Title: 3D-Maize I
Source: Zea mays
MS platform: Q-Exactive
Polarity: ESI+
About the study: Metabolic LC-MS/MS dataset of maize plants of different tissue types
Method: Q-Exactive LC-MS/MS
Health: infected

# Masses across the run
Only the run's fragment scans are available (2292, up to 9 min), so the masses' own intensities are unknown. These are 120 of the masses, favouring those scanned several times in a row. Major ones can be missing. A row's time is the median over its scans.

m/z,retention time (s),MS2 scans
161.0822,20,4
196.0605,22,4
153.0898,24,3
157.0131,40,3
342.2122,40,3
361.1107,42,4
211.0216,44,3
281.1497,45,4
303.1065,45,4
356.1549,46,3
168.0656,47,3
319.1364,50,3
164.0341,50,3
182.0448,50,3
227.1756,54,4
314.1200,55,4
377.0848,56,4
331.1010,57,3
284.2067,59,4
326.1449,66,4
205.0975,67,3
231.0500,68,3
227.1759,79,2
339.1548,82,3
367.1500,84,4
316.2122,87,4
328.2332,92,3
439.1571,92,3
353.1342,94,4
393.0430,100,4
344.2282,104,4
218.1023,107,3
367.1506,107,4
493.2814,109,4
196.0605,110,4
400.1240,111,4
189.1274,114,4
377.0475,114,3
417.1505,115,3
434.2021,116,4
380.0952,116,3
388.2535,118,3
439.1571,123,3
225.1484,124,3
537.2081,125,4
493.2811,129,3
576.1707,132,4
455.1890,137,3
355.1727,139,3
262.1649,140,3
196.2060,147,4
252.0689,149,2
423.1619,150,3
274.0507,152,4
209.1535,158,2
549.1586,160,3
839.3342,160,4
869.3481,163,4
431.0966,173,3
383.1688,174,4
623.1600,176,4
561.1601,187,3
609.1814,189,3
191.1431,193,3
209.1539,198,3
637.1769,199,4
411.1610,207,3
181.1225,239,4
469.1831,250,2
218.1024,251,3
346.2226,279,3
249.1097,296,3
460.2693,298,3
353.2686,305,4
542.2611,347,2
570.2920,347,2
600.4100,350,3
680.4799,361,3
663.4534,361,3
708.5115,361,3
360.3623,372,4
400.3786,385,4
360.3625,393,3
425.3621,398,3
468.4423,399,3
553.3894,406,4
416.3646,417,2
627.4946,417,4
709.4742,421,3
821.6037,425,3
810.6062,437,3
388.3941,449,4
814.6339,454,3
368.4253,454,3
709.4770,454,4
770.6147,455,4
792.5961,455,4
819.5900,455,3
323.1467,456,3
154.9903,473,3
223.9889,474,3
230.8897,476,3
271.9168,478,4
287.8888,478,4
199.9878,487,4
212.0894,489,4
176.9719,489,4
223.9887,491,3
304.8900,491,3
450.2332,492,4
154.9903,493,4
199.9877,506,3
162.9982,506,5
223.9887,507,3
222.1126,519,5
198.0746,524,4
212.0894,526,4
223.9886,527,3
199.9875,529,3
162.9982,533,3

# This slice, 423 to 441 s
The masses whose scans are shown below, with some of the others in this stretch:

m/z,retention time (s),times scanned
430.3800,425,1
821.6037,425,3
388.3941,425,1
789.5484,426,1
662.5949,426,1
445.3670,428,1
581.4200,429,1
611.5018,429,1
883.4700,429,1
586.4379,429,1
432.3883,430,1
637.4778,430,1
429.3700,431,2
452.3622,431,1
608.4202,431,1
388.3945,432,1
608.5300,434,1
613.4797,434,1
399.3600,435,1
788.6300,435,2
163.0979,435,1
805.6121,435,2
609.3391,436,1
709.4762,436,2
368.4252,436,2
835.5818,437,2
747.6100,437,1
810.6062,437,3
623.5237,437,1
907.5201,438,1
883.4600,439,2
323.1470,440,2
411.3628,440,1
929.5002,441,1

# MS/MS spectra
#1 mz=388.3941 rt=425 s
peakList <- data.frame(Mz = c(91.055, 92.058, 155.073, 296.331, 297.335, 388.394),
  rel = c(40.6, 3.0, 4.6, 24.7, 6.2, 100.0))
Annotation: [M]+ of C27H50N: N-Benzyldimethylstearyl ammonium, CCCCCCCCCCCCCCCCCC[N+](C)(C)Cc1ccccc1, or an isomer much like it. (p = 0.95). Class: Benzene and substituted derivatives.
Assigned peaks: 91.055 C7H7+; 296.331 C20H42N+; 388.394 C27H50N+ precursor

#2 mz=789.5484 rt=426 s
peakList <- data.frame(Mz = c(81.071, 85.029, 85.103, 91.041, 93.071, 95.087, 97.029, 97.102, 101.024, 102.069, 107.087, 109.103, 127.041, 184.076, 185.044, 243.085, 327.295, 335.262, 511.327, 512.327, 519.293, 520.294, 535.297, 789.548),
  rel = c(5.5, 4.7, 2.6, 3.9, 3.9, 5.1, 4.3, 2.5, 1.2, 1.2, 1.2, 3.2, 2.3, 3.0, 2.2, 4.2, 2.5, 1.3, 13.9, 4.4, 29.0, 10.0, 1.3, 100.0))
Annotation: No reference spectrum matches. No formula scored well. Low-mass fragments fit 97.029 C5H5O2+, 85.029 C4H5O2+.

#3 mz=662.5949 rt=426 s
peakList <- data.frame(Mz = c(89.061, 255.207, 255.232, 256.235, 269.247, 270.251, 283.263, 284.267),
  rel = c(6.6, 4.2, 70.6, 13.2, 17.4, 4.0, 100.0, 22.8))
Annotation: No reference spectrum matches. Tentative formulas, best first: C38H80NO7+ 0.41.

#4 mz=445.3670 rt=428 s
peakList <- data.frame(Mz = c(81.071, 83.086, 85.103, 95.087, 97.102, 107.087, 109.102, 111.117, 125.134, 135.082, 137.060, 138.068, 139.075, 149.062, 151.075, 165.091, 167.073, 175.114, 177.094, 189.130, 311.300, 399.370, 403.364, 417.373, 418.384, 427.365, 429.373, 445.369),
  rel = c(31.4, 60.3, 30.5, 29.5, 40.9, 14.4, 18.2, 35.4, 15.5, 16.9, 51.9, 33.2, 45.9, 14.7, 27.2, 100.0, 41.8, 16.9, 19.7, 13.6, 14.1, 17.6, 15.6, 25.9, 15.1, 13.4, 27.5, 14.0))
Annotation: Tentative composition C29H49O3+. A better scan would help confirm this. (p = 0.84).
Assigned peaks: 81.071 C6H9+; 83.086 C6H11+; 97.102 C7H13+; 109.102 C8H13+; 111.117 C8H15+; 137.060 C8H9O2+; 138.068 C8H10O2+•; 139.075 C8H11O2+; 151.075 C9H11O2+; 165.091 C10H13O2+; 417.373 C28H49O2+; 445.369 C29H49O3+ precursor

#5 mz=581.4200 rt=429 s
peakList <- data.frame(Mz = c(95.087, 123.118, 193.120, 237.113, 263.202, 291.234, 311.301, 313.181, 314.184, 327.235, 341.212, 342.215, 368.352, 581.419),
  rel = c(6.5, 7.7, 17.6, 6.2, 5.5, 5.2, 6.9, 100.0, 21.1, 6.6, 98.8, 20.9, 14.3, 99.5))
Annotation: Tentative composition C37H57O5+. A better scan would help confirm this. (p = 0.78).
Assigned peaks: 237.113 C13H17O4+; 263.202 C17H27O2+; 291.234 C19H31O2+; 313.181 C20H25O3+; 341.212 C22H29O3+; 581.419 C37H57O5+ precursor

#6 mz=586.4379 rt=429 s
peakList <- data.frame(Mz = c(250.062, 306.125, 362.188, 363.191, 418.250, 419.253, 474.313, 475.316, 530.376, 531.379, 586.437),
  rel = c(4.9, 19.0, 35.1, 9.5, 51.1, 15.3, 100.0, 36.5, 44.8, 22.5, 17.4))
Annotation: C36H61NO3P+; most likely C36H60NO3P as [M+H]+. No structure assigned. (p = 0.83). Class: Benzene and substituted derivatives.
Possible structures for C36H60NO3P [M+H]+ (probability): CCCCN(CCCC)P(=O)(Oc1ccc(C(C)(C)C)cc1C(C)(C)C)Oc1ccc(C(C)(C)C)cc1C(C)(C)C (in silico), p=0.11; CC(C)(C)c1cc(C(C)(C)C)c(OP(N)(=O)Oc2c(C(C)(C)C)cc(C(C)(C)C)cc2C(C)(C)C)c(C(C)(C)C)c1 (in silico), p=0.03; none of these, p=0.86
Assigned peaks: 250.062 C12H13NO3P+; 306.125 C16H21NO3P+; 362.188 C20H29NO3P+; 418.250 C24H37NO3P+; 474.313 C28H45NO3P+; 530.376 C32H53NO3P+; 586.437 C36H61NO3P+ precursor

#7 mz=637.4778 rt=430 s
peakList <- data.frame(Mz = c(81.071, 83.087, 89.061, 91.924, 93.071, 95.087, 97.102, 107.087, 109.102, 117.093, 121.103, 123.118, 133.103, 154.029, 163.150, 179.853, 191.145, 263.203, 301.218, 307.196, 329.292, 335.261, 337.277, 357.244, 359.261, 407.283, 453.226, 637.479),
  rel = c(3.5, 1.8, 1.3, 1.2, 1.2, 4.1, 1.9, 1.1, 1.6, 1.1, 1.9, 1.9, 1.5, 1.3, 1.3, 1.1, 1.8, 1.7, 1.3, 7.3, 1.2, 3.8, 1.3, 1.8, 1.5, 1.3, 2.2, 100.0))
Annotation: Tentative composition C39H66NaO5+. A better scan would help confirm this.

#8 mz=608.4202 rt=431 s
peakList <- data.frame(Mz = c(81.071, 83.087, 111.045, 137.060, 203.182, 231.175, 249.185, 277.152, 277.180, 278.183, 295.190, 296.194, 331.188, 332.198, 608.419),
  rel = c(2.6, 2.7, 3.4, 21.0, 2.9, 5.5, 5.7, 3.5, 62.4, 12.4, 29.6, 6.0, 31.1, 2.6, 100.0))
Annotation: Elutes with scan 6, and together they fit one molecule, C36H60NO3P, as [M+H]+ there and [M+Na]+ here. So this ion is probably C36H60NNaO3P+.

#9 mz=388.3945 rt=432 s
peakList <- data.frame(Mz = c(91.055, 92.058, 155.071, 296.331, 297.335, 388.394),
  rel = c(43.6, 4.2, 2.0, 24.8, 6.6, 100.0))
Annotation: [M]+ of C27H50N: N-Benzyldimethylstearyl ammonium, CCCCCCCCCCCCCCCCCC[N+](C)(C)Cc1ccccc1, or an isomer much like it. (p = 0.96).
Assigned peaks: 91.055 C7H7+; 296.331 C20H42N+; 388.394 C27H50N+ precursor

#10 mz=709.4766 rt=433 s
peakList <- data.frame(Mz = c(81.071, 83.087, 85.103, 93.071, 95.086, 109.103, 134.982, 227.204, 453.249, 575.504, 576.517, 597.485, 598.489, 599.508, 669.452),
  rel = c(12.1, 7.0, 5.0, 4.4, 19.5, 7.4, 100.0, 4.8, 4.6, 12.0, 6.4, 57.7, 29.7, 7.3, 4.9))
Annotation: C38H71NaO8P+; most likely C38H71O8P as [M+Na]+. No structure assigned. (p = 0.95). Class: Glycerophospholipids.
Assigned peaks: 95.086 C7H11+; 134.982 CH5NaO4P+

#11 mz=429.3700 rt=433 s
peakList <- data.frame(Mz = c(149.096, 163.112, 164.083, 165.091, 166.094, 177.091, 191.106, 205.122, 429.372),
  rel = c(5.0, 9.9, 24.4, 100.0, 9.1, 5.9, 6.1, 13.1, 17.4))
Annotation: The ion is C29H49O2+. (p = 0.98). Class: Prenol lipids.
Possible structures for C29H48O2 [M+H]+ (probability): Cc1c(C)c2c(c(C)c1O)CCC(C)(C=CCC(C)CCCC(C)CCCC(C)C)O2, p=0.26; none of these, p=0.74
Assigned peaks: 149.096 C10H13O+; 163.112 C11H15O+; 164.083 C10H12O2+•; 165.091 C10H13O2+; 177.091 C11H13O2+; 191.106 C12H15O2+; 205.122 C13H17O2+; 429.372 C29H49O2+ precursor

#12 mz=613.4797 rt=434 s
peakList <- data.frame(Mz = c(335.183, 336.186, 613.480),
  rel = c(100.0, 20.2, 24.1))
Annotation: Tentative composition C37H66NaO5+. This ion alone may not settle the call. (p = 0.69).
Assigned peaks: 335.183 C17H28NaO5+; 613.480 C37H66NaO5+ precursor

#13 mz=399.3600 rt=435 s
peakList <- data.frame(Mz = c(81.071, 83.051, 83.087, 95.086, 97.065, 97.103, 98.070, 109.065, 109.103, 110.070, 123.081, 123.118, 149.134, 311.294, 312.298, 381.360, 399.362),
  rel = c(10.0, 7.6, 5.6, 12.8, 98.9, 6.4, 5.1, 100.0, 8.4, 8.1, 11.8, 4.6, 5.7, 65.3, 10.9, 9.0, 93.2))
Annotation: Tentative composition C28H47O+. The call may need more than this one scan. (p = 0.61).
Possible structures for C28H46O [M+H]+ (probability): campest-4-en-3-one, CC(C)C(C)CCC(C)C1CCC2C3CCC4=CC(=O)CCC4(C)C3CCC12C, p=0.26; CCC(C)CCCC(C)C1CCC2C3CCC4=CC(=O)CCC4(C)C3CCC12C, p=0.05; none of these, p=0.69
Assigned peaks: 95.086 C7H11+; 97.065 C6H9O+; 109.065 C7H9O+; 123.081 C8H11O+; 399.362 C28H47O+ precursor

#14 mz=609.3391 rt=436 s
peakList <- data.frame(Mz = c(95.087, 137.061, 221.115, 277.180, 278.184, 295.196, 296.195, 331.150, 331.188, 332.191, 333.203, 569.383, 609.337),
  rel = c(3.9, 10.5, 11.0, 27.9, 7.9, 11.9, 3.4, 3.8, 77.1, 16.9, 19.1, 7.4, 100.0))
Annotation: Tentative composition C34H50NaO8+. A better scan would help confirm this. (p = 0.69).
Assigned peaks: 221.115 C11H18NaO3+; 277.180 C17H25O3+; 331.150 C26H19+; 331.188 C18H28NaO4+; 333.203 C18H30NaO4+; 609.337 C34H50NaO8+ precursor

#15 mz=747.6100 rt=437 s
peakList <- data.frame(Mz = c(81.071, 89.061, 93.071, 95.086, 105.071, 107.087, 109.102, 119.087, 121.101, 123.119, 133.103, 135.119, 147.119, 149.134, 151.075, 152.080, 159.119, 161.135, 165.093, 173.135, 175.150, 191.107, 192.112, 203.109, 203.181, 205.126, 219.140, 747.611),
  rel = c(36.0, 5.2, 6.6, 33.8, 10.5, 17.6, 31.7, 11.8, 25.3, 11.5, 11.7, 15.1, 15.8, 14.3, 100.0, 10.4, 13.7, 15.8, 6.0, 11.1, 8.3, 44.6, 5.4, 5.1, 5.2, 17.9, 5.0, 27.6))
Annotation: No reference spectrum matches. No formula scored well. Low-mass fragments fit 121.101 C9H13+, 109.102 C8H13+, 95.086 C7H11+, 93.071 C7H9+, 81.071 C6H9+.

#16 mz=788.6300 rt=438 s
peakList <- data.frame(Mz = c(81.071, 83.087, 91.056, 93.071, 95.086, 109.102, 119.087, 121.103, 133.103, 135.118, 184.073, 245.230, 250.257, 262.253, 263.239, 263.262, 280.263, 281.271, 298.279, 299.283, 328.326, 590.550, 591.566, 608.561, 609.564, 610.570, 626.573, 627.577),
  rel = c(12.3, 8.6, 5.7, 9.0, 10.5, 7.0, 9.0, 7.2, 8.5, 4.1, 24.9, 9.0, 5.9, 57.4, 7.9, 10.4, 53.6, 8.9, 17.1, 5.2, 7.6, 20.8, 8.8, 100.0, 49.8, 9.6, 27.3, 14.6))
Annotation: C44H86NO10+; most likely C44H85NO10 as [M+H]+. No structure assigned. (p = 0.98). Class: Fatty Acyls.
Assigned peaks: 95.086 C7H11+; 135.118 C10H15+; 262.253 C18H32N+; 280.263 C18H34NO+; 590.550 C38H72NO3+; 608.561 C38H74NO4+; 626.573 C38H76NO5+

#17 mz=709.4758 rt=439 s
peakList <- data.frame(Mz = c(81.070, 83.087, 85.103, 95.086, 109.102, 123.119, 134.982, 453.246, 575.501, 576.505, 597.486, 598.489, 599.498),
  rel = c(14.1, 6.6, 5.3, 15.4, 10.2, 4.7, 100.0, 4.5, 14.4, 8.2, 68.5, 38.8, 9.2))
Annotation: C38H71NaO8P+; most likely C38H71O8P as [M+Na]+. No structure assigned. (p = 0.98). Class: Glycerophospholipids.
Possible structures for C38H71O8P [M+Na]+ (probability): CCCCCC=CCC=CCCCCCCCC(=O)OC(COC(=O)CCCCCCCCCCCCCCC)COP(=O)(O)OC, p=0.21; CCCC=CCC=CCCCCCCCC(=O)OC(COC(=O)CCCCCCCCCCCCCCCCC)COP(=O)(O)OC, p=0.04; CCCCCC=CCC=CCCCCCCCCCC(=O)OC(COC(=O)CCCCCCCCCCCCC)COP(=O)(O)OC, p=0.03; CCCCCCC=CCC=CCCCCCCCC(=O)OC(COC(=O)CCCCCCCCCCCCCC)COP(=O)(O)OC, p=0.03; none of these, p=0.69
Assigned peaks: 81.070 C6H9+; 95.086 C7H11+; 109.102 C8H13+; 134.982 CH5NaO4P+

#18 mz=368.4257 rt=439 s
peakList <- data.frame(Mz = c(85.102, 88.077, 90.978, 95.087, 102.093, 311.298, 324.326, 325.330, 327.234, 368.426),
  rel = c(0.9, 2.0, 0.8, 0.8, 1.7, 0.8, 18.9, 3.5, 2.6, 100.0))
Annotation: Tentative composition C25H54N+. A better scan would help confirm this.

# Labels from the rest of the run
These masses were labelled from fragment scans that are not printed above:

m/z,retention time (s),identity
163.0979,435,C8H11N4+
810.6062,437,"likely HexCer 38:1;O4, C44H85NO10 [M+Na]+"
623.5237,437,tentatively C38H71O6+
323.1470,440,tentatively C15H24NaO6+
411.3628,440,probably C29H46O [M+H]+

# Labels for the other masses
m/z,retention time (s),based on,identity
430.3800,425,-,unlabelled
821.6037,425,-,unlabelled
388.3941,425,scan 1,"N-Benzyldimethylstearyl ammonium or an isomer, C27H50N [M]+, usually a lab contaminant"
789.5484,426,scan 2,unlabelled
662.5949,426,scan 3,unlabelled
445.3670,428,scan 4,tentatively C29H49O3+
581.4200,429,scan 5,tentatively C37H57O5+
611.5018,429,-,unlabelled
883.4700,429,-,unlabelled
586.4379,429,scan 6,probably C36H60NO3P [M+H]+
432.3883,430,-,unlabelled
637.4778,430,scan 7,tentatively C39H66NaO5+
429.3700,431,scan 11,C29H49O2+
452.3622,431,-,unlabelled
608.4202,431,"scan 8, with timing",probably [M+Na]+ of the molecule that gives 586.4379 (C36H60NO3P)
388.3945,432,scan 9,"N-Benzyldimethylstearyl ammonium or an isomer, C27H50N [M]+, usually a lab contaminant"
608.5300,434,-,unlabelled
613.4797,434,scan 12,tentatively C37H66NaO5+
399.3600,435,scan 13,tentatively C28H47O+
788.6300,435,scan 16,probably C44H85NO10 [M+H]+
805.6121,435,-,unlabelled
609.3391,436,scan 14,tentatively C34H50NaO8+
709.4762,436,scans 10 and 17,probably C38H71O8P [M+Na]+
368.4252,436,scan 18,tentatively C25H54N+
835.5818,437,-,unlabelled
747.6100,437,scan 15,unlabelled
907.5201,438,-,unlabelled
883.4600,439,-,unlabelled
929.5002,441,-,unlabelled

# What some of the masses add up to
- At 429 s, 2 masses probably come from one molecule, C36H60NO3P: 586.4379 [M+H]+ and 608.4202 [M+Na]+.